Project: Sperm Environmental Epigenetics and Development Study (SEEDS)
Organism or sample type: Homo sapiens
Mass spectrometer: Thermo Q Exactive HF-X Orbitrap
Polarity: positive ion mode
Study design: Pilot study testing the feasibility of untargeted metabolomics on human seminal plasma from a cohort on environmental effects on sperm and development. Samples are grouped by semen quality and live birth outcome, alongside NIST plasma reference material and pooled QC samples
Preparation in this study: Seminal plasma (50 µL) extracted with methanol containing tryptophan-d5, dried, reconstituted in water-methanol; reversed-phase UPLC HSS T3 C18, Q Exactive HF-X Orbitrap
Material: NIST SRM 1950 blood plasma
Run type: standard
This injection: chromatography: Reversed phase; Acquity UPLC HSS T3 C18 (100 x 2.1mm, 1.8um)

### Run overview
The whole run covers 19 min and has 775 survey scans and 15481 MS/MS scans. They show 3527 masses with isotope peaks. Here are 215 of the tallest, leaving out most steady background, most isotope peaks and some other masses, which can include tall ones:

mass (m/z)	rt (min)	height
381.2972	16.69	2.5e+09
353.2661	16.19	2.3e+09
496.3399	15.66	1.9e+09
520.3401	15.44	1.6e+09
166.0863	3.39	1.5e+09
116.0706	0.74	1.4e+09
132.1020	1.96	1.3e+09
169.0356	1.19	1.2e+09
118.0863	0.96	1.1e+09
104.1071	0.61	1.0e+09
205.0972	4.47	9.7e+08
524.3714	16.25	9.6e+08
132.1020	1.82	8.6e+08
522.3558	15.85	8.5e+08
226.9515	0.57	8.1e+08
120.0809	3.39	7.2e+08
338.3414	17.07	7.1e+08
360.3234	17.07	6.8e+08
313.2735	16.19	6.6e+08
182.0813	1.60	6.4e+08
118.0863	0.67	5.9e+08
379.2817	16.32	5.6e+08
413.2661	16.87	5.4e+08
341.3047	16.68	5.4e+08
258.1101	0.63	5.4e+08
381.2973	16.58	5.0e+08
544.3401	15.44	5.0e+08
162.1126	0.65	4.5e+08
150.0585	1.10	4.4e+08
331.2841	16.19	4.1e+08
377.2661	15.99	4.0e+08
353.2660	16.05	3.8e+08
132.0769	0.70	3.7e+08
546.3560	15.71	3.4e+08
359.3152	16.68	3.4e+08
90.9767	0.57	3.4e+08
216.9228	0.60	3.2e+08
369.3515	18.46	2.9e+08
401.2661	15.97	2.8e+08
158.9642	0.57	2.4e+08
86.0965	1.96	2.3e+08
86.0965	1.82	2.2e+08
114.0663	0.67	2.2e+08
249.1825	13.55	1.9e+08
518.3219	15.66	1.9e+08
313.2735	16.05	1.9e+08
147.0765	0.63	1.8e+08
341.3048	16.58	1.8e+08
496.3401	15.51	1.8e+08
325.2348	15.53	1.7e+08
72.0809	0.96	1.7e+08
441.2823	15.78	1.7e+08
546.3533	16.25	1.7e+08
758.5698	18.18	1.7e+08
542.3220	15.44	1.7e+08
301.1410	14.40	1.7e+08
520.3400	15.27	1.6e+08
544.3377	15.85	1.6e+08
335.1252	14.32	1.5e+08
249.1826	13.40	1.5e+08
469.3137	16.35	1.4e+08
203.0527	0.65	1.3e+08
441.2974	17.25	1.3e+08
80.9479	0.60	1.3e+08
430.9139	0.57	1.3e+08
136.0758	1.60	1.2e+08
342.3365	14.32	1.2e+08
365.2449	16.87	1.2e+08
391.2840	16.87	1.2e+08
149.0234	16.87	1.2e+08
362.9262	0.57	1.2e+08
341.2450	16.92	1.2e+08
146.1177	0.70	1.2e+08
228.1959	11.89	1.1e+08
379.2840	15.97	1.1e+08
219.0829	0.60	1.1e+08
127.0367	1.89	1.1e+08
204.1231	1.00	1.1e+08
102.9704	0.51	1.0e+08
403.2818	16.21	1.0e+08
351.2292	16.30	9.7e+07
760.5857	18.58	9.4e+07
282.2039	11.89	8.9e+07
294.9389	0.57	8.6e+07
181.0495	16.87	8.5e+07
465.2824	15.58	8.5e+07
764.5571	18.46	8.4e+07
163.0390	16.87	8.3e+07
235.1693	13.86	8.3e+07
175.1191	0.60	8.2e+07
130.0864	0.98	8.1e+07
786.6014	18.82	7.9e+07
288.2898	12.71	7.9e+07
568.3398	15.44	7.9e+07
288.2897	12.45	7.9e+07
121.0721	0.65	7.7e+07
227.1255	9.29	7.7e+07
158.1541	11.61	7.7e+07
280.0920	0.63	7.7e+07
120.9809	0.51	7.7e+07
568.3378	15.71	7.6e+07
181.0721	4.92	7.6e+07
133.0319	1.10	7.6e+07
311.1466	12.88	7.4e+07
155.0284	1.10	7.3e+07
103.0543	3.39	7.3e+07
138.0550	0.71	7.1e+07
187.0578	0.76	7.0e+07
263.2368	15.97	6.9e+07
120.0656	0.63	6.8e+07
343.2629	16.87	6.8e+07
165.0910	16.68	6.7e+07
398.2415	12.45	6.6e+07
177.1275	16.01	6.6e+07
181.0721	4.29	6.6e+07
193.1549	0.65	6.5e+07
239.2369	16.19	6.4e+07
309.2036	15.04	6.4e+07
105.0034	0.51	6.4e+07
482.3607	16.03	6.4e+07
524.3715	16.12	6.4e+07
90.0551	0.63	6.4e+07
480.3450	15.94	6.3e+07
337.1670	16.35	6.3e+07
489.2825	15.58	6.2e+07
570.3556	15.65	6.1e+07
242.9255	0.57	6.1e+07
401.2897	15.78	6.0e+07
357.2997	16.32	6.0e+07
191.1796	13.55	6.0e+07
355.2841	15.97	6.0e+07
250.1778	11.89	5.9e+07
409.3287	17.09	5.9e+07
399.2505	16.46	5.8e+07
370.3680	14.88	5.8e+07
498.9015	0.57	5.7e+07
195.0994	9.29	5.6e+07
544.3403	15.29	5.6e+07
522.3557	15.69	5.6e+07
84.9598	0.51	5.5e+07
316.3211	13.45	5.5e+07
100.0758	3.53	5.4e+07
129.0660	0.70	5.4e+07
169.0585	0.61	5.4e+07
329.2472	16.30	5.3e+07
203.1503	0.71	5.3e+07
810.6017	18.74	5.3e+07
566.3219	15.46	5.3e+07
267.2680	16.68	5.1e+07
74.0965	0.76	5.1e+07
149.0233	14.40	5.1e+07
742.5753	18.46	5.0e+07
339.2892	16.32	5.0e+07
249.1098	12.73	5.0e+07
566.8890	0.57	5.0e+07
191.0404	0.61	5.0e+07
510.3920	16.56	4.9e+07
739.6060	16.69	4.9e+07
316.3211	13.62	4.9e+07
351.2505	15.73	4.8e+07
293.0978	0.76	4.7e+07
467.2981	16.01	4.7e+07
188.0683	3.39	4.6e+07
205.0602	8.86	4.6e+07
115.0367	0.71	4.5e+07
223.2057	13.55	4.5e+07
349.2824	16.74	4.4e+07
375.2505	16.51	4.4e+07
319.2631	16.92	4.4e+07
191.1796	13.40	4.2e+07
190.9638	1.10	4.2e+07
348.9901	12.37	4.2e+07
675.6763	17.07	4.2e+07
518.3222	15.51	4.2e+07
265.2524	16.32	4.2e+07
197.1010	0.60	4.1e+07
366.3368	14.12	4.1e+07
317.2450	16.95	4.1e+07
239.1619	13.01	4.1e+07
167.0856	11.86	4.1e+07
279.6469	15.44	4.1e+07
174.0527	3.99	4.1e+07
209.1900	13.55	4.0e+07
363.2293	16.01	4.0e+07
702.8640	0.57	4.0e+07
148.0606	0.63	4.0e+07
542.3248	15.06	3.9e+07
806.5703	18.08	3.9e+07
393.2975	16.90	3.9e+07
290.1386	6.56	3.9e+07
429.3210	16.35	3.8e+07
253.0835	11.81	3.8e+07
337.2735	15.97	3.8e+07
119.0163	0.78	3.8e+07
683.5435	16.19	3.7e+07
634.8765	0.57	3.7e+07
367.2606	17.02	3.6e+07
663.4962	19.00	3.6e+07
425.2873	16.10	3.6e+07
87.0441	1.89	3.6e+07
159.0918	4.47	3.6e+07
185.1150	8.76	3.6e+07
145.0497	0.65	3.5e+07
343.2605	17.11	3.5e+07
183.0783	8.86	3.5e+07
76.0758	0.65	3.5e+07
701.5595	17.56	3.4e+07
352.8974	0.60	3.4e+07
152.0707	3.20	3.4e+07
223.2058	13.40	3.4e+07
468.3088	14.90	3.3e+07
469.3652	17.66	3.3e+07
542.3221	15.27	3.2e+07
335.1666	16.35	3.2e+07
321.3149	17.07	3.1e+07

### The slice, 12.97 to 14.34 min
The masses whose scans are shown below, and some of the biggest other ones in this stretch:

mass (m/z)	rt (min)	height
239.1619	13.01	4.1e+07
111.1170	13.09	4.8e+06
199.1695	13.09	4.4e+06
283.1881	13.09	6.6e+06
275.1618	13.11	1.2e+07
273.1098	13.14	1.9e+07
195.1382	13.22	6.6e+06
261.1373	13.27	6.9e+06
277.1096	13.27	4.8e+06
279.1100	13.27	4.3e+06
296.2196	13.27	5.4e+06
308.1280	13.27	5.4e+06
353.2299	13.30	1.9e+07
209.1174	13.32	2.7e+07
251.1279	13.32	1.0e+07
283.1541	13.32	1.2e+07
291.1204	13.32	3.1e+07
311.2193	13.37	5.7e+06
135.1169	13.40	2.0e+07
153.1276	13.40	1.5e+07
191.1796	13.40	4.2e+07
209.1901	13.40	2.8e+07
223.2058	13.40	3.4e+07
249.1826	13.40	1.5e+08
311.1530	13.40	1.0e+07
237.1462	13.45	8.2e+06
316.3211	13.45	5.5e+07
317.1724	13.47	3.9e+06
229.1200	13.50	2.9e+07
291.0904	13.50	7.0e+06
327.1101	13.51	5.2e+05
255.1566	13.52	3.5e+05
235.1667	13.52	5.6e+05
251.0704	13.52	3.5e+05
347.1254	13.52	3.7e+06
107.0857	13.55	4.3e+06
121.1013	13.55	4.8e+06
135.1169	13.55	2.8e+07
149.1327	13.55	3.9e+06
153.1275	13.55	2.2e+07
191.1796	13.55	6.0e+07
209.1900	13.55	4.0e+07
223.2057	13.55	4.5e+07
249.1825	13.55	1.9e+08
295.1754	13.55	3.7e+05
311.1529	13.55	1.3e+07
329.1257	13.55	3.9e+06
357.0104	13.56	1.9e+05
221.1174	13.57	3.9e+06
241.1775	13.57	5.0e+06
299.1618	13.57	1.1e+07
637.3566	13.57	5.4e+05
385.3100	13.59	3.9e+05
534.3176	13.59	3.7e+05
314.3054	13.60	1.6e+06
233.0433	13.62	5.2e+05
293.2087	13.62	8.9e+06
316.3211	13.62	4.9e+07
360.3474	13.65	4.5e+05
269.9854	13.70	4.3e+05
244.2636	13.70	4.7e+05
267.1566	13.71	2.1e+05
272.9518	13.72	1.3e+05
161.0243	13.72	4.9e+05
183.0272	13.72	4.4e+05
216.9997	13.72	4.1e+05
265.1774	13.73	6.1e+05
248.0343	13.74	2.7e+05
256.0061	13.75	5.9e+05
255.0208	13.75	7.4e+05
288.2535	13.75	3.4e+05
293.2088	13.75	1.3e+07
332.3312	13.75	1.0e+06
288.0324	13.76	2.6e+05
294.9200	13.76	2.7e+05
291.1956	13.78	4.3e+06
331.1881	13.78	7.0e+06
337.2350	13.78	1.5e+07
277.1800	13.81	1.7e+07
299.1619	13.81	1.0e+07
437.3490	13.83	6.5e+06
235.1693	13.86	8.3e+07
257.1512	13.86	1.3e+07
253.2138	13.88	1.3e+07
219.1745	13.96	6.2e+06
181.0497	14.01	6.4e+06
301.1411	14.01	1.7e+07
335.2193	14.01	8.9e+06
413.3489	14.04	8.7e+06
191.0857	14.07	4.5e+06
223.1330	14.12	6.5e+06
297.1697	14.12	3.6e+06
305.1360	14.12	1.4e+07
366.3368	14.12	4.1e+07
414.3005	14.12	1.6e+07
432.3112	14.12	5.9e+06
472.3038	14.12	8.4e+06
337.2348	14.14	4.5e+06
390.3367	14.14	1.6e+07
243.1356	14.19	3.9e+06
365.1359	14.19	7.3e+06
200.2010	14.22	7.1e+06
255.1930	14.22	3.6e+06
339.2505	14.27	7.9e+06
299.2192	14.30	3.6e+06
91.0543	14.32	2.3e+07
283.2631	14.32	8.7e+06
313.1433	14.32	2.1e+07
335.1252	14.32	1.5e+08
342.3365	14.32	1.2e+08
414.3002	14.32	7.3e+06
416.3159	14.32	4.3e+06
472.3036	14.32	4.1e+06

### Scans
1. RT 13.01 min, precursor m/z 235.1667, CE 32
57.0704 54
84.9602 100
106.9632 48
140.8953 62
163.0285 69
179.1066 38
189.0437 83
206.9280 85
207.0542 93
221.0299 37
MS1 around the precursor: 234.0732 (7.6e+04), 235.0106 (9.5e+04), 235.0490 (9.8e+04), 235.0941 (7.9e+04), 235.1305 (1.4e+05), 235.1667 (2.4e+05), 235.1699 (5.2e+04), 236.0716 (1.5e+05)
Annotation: By mass alone: 57.0704 C4H9+. Formula: undetermined. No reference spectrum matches. The spectrum may be mixed.

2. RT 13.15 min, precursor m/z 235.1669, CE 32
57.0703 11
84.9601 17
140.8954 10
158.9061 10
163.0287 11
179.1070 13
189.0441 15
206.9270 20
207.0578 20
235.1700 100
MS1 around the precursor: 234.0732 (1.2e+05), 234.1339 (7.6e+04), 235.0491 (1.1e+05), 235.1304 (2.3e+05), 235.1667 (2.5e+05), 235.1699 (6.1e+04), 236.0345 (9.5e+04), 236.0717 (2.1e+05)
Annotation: By mass alone: 57.0703 C4H9+. Formula: undetermined. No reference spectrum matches. The spectrum may be mixed.

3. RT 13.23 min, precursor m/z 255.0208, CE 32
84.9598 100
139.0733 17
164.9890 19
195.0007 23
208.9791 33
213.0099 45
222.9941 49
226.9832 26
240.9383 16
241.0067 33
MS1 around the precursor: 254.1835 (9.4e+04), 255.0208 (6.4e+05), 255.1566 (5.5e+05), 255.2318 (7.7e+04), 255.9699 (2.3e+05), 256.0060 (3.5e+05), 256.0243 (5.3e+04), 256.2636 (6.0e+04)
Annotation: Reads as calcium adduct ion (CaC6H15O6S+). The spectrum may be mixed.

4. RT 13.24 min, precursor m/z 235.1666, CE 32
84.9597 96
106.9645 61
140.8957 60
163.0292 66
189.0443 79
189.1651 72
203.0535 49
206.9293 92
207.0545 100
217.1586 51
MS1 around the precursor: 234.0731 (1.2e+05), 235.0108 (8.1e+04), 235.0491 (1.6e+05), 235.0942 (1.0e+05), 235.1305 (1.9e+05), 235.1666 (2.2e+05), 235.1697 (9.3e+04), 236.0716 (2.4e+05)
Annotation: Formula: undetermined. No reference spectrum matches. The spectrum may be mixed.

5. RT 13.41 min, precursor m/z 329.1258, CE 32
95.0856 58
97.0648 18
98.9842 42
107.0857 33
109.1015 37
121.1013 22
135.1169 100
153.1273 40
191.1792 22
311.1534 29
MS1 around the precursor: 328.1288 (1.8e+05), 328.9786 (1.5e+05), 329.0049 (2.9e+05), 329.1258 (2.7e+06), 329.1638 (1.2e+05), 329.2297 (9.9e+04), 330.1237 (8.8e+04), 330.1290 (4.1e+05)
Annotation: By mass alone: 153.1273 C10H17O+, 135.1169 C10H15+, 121.1013 C9H13+, 109.1015 C8H13+, 107.0857 C8H11+, 97.0648 C6H9O+, 95.0856 C7H11+. Formula: undetermined. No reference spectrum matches.

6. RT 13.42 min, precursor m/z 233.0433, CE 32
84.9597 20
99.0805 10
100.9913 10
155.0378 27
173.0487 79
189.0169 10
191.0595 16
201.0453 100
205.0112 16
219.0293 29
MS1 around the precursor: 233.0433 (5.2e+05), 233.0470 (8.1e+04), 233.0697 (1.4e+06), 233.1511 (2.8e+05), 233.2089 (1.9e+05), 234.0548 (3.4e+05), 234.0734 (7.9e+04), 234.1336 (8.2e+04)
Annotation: Formula: undetermined. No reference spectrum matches. The spectrum may be mixed.

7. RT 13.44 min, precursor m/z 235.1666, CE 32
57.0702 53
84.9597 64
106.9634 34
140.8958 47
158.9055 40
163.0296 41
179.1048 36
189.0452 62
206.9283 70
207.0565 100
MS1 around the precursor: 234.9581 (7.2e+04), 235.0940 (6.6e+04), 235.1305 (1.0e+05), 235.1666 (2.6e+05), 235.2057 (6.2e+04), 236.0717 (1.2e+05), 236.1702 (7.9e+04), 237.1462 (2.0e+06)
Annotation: Neutral losses: C4H8 to 179.1048. By mass alone: 57.0702 C4H9+. Formula: undetermined. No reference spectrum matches. The spectrum may be mixed.

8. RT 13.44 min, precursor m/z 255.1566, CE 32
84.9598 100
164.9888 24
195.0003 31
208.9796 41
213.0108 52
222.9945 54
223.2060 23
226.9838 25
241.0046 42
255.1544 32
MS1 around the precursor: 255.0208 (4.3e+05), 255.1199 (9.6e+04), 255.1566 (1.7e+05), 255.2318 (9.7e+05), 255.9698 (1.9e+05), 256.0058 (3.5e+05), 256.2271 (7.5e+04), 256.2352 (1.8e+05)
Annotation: Formula: undetermined. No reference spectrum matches. The spectrum may be mixed.

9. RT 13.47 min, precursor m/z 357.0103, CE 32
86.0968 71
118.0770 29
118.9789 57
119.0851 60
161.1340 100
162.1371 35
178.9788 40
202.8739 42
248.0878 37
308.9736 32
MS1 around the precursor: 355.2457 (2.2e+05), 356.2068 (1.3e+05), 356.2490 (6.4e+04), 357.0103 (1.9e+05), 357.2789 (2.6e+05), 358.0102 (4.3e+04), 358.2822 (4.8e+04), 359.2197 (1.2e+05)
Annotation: Reads as inorganic or metal-containing ion. This scan alone may not settle the call. The spectrum may be mixed.

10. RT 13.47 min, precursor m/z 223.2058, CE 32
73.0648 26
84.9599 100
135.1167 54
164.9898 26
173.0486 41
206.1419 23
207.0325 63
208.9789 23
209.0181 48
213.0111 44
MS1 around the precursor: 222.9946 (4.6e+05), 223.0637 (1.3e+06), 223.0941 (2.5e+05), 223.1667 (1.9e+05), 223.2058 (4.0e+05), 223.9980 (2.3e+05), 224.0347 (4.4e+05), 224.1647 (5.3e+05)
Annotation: Likely formula C15H26O ([M+H]+, ion C15H27O+). The spectrum may be mixed.

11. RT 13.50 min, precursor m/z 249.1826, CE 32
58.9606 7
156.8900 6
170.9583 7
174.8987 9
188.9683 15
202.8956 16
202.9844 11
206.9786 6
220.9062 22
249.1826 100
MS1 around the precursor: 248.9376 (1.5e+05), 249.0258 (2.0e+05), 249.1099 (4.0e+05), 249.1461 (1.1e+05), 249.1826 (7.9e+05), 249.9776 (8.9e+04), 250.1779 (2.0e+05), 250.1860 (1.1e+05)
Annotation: Reads as inorganic or metal-containing ion. The spectrum may be mixed.

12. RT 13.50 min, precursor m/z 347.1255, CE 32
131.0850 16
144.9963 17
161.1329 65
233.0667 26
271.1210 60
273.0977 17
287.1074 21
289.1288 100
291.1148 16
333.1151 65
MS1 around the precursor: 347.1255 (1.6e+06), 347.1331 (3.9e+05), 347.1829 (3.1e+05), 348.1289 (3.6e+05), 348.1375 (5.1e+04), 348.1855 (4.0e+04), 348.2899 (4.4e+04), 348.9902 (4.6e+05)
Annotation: By mass alone: 161.1329 C12H17+. Formula: undetermined. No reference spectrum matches.

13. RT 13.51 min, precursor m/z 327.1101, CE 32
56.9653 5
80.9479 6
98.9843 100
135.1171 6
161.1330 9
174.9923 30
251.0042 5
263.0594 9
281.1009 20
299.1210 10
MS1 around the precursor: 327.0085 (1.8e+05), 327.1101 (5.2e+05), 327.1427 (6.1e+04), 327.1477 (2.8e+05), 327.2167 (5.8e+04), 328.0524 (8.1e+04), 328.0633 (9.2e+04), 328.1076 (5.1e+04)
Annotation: By mass alone: 161.1330 C12H17+, 135.1171 C10H15+. Formula: undetermined. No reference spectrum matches. The spectrum may be mixed.

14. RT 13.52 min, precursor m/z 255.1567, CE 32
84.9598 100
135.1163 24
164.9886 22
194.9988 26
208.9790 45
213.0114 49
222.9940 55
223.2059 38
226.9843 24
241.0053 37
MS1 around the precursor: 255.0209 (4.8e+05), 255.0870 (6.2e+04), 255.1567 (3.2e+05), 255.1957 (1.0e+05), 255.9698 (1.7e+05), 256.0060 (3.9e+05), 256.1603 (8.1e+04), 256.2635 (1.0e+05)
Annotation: Formula: undetermined. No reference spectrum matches. The spectrum may be mixed.

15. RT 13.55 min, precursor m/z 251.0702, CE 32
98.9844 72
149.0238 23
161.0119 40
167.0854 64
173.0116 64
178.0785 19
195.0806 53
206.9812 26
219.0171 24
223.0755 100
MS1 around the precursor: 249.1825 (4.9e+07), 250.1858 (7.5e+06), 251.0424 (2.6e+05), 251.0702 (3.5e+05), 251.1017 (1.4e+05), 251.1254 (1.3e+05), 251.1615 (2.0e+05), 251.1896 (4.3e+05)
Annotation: Likely formula C16H10O3 ([M+H]+, ion C16H11O3+). The spectrum may be mixed.

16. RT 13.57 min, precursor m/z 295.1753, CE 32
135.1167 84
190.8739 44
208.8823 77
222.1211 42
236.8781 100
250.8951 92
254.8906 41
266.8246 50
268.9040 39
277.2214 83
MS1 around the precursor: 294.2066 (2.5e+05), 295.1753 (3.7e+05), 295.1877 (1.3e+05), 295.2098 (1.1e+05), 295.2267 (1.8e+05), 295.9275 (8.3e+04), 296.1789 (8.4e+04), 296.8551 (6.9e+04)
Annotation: Best ion formula, uncertain: C13H27O7+. The call may need more than this one scan. Some main peaks are unassigned, so the spectrum may be mixed. The spectrum may be mixed.

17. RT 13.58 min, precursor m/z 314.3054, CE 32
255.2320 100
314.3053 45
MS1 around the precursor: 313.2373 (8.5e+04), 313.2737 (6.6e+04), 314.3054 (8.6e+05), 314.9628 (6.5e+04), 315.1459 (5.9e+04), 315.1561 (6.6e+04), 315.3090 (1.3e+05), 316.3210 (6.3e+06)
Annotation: Composition C19H40NO2+; not identified further. Class: Organonitrogen compounds.
Annotated peaks: 314.3053: C19H40NO2+ (precursor); 255.2320: C16H31O2+
Ranked candidates for C19H40NO2 [M]+: trimethyl(2-tetradecanoyloxyethyl)azanium, CCCCCCCCCCCCCC(=O)OCC[N+](C)(C)C 0.42; other 0.58

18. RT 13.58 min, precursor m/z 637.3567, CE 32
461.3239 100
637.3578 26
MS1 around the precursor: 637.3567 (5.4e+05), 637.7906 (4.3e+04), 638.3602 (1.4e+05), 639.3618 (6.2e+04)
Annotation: Neutral losses: C6H8O6 to 461.3239. Ranked ion formulas (unconfirmed): C36H47F2N4O4+ 0.44; C32H54NaO11+ 0.09. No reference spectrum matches.

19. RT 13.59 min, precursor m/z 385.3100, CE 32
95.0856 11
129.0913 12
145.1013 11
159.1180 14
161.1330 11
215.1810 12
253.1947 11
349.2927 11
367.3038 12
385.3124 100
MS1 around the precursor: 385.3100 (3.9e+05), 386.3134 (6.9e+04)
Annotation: Composition C26H41O2+; not identified further. Class: Steroids and steroid derivatives.
Annotated peaks: 385.3124: C26H41O2+ (precursor); 253.1947: C19H25+; 161.1330: C12H17+; 159.1180: C12H15+; 145.1013: C11H13+; 129.0913: C7H13O2+; 95.0856: C7H11+

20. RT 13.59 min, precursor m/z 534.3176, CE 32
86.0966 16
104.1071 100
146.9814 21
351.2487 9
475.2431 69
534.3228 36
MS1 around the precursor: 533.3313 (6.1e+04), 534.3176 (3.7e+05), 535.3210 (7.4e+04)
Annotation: Tentatively the lipid LPC 16:0;O (C24H50NO8P, [M+Na]+).
Annotated peaks: 534.3228: C24H50NNaO8P+ (precursor); 475.2431: C21H41NaO8P+; 146.9814: C2H5NaO4P+; 104.1071: C5H14NO+; 86.0966: C5H12N+

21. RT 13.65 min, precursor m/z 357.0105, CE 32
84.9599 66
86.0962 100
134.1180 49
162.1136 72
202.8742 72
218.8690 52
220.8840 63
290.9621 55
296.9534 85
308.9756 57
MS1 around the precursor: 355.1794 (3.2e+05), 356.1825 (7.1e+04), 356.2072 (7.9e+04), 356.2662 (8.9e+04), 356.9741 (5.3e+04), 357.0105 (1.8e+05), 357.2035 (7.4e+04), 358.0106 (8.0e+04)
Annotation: Reads as inorganic or metal-containing ion. The spectrum may be mixed.

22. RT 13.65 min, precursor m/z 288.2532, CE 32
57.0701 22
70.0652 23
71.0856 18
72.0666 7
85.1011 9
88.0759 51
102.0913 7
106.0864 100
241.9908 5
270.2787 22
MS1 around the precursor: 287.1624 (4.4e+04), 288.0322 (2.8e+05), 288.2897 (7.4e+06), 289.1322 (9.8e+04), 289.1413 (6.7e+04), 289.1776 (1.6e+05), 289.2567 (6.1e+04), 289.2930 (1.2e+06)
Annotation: Level 3: C16H33NO3 | [M+H]+ | Lauryl diethanolamide or isomer | C(CCCCCCC)CCCC(=O)N(CCO)CCO Chain, branch and double-bond positions are not determined. (Lipids and lipid-like molecules / Fatty Acyls).
Annotated peaks: 106.0864: C4H12NO2+; 88.0759: C4H10NO+; 71.0856: C5H11+; 70.0652: C4H8N+; 57.0701: C4H9+

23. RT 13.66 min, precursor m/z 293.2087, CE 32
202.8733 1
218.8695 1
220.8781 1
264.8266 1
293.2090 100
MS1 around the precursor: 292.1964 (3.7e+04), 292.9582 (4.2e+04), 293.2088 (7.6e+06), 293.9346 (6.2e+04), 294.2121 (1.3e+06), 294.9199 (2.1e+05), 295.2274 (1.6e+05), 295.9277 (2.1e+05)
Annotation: Reads as inorganic or metal-containing ion. This scan alone may not settle the call.

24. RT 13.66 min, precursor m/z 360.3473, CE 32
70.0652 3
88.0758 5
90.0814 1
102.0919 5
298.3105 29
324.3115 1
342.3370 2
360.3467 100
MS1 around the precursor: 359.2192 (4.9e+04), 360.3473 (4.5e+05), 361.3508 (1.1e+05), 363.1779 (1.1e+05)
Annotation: Likely formula C21H45NO3 ([M+H]+, ion C21H46NO3+). Class: Organonitrogen compounds.
Annotated peaks: 360.3467: C21H46NO3+ (precursor); 342.3370: C21H44NO2+; 298.3105: C19H40NO+; 102.0919: C5H12NO+; 88.0758: C4H10NO+; 70.0652: C4H8N+
Ranked candidates for C21H45NO3 [M+H]+: CCCCCCCCCCCCCCCN(CCO)CCOCCO (in silico) 0.22; other 0.78

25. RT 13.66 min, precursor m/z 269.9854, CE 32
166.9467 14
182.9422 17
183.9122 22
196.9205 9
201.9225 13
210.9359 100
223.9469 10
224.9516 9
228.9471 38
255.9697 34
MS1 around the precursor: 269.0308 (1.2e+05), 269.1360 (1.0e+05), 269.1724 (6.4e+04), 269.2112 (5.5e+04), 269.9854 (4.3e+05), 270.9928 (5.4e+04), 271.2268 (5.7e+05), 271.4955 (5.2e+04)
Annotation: Reads as inorganic or metal-containing ion.

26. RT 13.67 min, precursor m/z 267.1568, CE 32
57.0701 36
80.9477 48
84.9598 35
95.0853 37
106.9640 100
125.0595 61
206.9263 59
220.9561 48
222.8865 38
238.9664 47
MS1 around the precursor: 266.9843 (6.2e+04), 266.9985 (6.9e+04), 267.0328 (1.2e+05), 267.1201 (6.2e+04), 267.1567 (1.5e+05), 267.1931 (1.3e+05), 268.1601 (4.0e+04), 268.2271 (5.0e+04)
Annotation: Reads as inorganic or metal-containing ion. This scan alone may not settle the call. The spectrum may be mixed.

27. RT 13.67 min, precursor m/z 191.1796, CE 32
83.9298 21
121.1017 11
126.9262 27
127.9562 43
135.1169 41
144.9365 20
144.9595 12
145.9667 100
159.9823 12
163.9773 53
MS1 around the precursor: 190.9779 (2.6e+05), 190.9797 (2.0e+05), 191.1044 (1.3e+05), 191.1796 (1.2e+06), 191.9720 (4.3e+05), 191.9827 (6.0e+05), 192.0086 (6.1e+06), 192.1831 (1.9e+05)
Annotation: Best ion formula, uncertain: C14H23+. Some main peaks are unassigned, so the spectrum may be mixed. The spectrum may be mixed.

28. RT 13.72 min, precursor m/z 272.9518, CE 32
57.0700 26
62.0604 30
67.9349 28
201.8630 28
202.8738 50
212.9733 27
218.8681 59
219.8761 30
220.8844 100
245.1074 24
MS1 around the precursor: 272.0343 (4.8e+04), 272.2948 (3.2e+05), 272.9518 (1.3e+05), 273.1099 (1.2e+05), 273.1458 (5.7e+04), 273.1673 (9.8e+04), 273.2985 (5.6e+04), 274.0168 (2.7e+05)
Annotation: Reads as inorganic or metal-containing ion. The spectrum may be mixed.

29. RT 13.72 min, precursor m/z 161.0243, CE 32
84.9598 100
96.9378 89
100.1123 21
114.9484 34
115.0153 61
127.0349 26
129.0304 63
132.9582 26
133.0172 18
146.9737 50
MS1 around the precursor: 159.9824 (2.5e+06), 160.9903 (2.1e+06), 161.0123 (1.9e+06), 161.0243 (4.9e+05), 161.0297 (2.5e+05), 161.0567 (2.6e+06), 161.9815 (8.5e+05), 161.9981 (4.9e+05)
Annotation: Reads as inorganic or metal-containing ion. The spectrum may be mixed.

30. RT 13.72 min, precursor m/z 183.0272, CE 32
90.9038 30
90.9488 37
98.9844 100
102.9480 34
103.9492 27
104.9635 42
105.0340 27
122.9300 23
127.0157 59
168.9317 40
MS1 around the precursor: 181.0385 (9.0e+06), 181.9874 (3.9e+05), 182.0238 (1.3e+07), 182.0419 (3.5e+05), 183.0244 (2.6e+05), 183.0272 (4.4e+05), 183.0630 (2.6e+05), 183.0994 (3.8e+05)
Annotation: Reads as inorganic or metal-containing ion. The spectrum may be mixed.

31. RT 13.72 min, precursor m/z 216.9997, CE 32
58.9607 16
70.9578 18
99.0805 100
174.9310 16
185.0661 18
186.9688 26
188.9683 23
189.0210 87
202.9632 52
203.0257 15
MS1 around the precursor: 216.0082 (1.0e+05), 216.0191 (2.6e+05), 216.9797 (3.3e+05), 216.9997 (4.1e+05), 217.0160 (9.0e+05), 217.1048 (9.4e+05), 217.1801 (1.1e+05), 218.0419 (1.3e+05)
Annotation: Reads as inorganic or metal-containing ion. The spectrum may be mixed.

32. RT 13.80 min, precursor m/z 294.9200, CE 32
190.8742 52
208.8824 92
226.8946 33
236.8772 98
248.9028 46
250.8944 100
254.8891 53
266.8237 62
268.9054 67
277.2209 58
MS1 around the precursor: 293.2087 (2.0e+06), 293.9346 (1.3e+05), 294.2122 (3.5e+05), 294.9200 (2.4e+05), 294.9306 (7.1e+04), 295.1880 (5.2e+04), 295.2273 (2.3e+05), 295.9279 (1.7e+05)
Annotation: Reads as inorganic or metal-containing ion. The spectrum may be mixed.

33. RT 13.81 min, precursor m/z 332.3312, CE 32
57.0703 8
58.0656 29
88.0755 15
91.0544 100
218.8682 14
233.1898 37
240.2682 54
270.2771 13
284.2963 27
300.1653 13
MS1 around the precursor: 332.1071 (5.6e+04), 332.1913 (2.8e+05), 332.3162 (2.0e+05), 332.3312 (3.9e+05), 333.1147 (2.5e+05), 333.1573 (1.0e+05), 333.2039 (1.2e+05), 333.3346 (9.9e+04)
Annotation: By mass alone: 91.0544 C7H7+, 88.0755 C4H10NO+, 58.0656 C3H8N+, 57.0703 C4H9+. Possible markers: 91.0544 (benzyl or tropylium). Formula: undetermined. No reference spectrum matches. The spectrum may be mixed.

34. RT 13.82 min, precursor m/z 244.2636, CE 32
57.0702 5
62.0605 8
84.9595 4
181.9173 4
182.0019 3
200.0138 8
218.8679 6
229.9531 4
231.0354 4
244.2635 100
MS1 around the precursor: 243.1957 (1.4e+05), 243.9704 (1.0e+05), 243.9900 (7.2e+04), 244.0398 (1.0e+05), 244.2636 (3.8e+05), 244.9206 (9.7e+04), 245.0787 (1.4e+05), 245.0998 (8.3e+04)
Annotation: Likely formula C15H33NO ([M+H]+, ion C15H34NO+). The spectrum may be mixed.

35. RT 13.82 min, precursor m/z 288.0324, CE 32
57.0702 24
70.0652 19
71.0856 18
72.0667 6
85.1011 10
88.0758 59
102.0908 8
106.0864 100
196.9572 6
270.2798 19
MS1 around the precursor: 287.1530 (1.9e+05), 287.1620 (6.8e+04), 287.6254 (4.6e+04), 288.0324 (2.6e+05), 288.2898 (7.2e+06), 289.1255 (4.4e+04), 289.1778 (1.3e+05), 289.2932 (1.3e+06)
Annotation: By mass alone: 85.1011 C6H13+, 71.0856 C5H11+, 70.0652 C4H8N+, 57.0702 C4H9+. Possible markers: 70.0652 (proline immonium). Formula: undetermined. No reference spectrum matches. The spectrum may be mixed.

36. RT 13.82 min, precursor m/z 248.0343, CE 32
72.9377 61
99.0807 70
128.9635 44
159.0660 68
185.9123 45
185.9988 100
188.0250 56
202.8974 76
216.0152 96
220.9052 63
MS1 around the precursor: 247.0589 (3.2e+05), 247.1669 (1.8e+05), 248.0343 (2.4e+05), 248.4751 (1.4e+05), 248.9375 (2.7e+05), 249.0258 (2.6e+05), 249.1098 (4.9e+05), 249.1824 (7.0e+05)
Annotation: Reads as inorganic or metal-containing ion. The spectrum may be mixed.

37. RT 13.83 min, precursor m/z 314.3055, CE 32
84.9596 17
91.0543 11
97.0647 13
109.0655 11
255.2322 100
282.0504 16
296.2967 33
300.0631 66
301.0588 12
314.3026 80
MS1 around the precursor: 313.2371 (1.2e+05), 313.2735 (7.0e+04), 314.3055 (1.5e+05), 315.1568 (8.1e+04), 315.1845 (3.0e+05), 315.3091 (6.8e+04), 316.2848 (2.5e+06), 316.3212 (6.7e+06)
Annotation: Neutral losses: C3H9N to 255.2322. By mass alone: 97.0647 C6H9O+, 91.0543 C7H7+. Formula: undetermined. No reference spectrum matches. The spectrum may be mixed.

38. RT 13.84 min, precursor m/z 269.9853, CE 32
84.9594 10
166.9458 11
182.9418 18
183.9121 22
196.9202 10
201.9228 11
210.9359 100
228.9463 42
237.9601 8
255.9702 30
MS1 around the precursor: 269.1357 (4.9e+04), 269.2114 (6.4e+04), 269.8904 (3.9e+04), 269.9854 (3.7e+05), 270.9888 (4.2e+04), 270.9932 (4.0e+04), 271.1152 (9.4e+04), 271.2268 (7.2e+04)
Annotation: Reads as inorganic or metal-containing ion.

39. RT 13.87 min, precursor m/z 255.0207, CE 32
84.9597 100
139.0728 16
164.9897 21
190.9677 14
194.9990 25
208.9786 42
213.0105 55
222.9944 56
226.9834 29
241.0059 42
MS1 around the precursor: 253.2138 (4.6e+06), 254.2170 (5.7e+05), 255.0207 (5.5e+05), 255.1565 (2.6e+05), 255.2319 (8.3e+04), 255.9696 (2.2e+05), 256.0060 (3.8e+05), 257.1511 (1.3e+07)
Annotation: Reads as calcium adduct ion (CaC6H15O6S+).

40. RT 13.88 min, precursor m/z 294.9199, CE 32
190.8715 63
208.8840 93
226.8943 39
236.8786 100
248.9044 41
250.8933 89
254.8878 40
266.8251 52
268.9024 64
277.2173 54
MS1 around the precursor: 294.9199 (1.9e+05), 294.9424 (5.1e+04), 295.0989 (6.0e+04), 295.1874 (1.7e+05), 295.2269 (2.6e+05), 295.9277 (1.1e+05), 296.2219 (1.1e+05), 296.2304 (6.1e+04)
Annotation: Reads as inorganic or metal-containing ion. The spectrum may be mixed.

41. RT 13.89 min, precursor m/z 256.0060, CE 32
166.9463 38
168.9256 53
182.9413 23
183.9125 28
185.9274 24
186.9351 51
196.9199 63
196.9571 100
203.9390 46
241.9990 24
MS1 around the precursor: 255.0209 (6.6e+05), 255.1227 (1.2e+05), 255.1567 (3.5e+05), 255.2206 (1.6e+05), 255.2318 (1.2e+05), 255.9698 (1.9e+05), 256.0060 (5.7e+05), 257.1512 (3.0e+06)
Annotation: Reads as inorganic or metal-containing ion.

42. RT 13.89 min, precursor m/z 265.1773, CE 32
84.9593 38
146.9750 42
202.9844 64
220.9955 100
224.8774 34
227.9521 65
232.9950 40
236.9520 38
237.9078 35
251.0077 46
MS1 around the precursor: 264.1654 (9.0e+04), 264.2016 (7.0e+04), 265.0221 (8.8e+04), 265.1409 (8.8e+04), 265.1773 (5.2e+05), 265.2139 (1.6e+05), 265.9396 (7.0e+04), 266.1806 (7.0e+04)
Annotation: Formula: undetermined. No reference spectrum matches.

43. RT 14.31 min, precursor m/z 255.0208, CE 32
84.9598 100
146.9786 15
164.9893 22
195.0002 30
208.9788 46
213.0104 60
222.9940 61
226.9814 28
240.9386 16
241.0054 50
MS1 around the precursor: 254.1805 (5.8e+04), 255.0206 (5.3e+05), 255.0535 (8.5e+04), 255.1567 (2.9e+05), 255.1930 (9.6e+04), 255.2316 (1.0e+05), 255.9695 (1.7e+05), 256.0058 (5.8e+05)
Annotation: Reads as calcium adduct ion (CaC6H15O6S+). The spectrum may be mixed.

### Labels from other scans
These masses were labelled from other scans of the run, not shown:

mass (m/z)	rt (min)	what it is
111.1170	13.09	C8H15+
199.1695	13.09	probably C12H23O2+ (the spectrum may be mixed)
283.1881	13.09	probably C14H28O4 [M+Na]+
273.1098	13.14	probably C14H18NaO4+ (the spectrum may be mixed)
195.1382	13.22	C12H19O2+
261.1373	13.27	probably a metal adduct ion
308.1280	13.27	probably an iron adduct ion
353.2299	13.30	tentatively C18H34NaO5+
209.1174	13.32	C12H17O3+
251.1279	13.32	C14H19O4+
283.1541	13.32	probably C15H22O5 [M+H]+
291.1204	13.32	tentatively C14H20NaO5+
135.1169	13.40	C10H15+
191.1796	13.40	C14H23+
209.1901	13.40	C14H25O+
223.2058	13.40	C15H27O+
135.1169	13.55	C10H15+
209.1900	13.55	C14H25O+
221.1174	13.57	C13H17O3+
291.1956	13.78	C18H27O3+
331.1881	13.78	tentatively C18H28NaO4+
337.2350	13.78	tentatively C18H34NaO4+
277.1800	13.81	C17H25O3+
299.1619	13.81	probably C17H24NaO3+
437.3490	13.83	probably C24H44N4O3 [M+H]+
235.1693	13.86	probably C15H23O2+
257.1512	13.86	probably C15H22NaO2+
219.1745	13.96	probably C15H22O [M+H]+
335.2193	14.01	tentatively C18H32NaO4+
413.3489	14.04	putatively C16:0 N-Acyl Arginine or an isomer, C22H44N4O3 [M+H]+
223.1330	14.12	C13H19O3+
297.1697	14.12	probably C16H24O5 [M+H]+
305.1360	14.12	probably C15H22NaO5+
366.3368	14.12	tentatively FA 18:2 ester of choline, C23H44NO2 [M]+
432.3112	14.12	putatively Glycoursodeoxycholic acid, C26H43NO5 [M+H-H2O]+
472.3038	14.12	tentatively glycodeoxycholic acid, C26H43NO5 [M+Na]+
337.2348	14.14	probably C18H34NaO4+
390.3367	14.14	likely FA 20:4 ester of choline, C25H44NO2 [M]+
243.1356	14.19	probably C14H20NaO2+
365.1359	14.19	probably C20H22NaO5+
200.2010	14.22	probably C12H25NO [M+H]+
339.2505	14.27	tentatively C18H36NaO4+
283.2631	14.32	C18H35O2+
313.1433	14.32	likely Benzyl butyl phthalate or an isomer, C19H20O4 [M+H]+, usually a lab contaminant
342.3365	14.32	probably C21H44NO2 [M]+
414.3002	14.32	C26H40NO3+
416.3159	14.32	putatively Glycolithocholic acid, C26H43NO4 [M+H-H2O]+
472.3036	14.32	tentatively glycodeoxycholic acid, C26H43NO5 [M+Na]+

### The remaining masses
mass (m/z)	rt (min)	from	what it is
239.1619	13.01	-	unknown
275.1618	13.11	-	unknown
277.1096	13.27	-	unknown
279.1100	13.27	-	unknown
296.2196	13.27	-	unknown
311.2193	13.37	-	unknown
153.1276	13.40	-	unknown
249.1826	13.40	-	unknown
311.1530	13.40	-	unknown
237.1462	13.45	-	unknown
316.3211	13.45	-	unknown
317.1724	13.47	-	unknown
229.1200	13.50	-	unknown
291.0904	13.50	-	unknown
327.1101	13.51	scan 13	unknown
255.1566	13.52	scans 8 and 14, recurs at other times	unknown (perhaps background, or a peak's tail)
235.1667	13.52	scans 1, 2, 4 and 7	unknown
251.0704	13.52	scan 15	probably C16H10O3 [M+H]+ (the spectrum may be mixed)
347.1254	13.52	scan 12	unknown
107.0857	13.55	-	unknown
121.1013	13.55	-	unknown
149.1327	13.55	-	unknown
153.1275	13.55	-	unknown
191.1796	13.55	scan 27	tentatively C14H23+ (the spectrum may be mixed)
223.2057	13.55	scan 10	probably C15H26O [M+H]+ (the spectrum may be mixed)
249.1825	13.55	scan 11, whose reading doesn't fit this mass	unknown
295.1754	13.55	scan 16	tentatively C13H27O7+ (the spectrum may be mixed)
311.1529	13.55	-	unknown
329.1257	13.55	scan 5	unknown
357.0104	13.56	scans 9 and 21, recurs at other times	probably an inorganic or metal-containing ion (perhaps background, or a peak's tail)
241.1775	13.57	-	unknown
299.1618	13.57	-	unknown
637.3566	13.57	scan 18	unknown
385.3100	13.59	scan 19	C26H41O2+
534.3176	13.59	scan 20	tentatively LPC 16:0;O, C24H50NO8P [M+Na]+
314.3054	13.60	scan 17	C19H40NO2+
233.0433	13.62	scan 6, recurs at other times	unknown (perhaps background, or a peak's tail)
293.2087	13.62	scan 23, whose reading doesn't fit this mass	unknown
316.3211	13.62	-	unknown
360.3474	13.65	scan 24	probably C21H45NO3 [M+H]+
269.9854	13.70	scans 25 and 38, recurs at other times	probably an inorganic or metal-containing ion (perhaps background, or a peak's tail)
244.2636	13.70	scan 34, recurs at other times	probably C15H33NO [M+H]+ (the spectrum may be mixed) (perhaps background, or a peak's tail)
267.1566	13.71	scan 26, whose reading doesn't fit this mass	unknown
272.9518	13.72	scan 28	probably an inorganic or metal-containing ion
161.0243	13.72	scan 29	probably an inorganic or metal-containing ion
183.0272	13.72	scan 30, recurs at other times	probably an inorganic or metal-containing ion (perhaps background, or a peak's tail)
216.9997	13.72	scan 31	probably an inorganic or metal-containing ion
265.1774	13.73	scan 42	unknown
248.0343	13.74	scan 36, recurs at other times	probably an inorganic or metal-containing ion (perhaps background, or a peak's tail)
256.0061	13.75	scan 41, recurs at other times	probably an inorganic or metal-containing ion (perhaps background, or a peak's tail)
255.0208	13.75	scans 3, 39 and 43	probably a calcium adduct ion
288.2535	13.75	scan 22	tentatively Lauryl diethanolamide or an isomer, C16H33NO3 [M+H]+, usually a lab contaminant
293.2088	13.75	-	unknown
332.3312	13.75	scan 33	unknown
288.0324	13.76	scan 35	unknown
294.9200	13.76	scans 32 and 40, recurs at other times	probably an inorganic or metal-containing ion (perhaps background, or a peak's tail)
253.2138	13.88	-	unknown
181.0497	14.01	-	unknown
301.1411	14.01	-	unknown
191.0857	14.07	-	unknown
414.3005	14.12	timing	probably [M+H-2H2O]+ of the molecule that gives 432.3112 (putatively Glycoursodeoxycholic acid)
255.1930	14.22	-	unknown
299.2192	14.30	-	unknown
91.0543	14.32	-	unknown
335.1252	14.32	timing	probably [M+Na]+ of the molecule that gives 313.1433 (likely Benzyl butyl phthalate or an isomer), usually a lab contaminant

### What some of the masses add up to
- At 14.12 min, 2 masses probably come from one molecule, putatively Glycoursodeoxycholic acid (C26H43NO5): 432.3112 [M+H-H2O]+ and 414.3005 [M+H-2H2O]+.
- At 14.32 min, 2 masses probably come from one molecule, likely Benzyl butyl phthalate or an isomer (C19H20O4), usually a lab contaminant: 313.1433 [M+H]+ and 335.1252 [M+Na]+.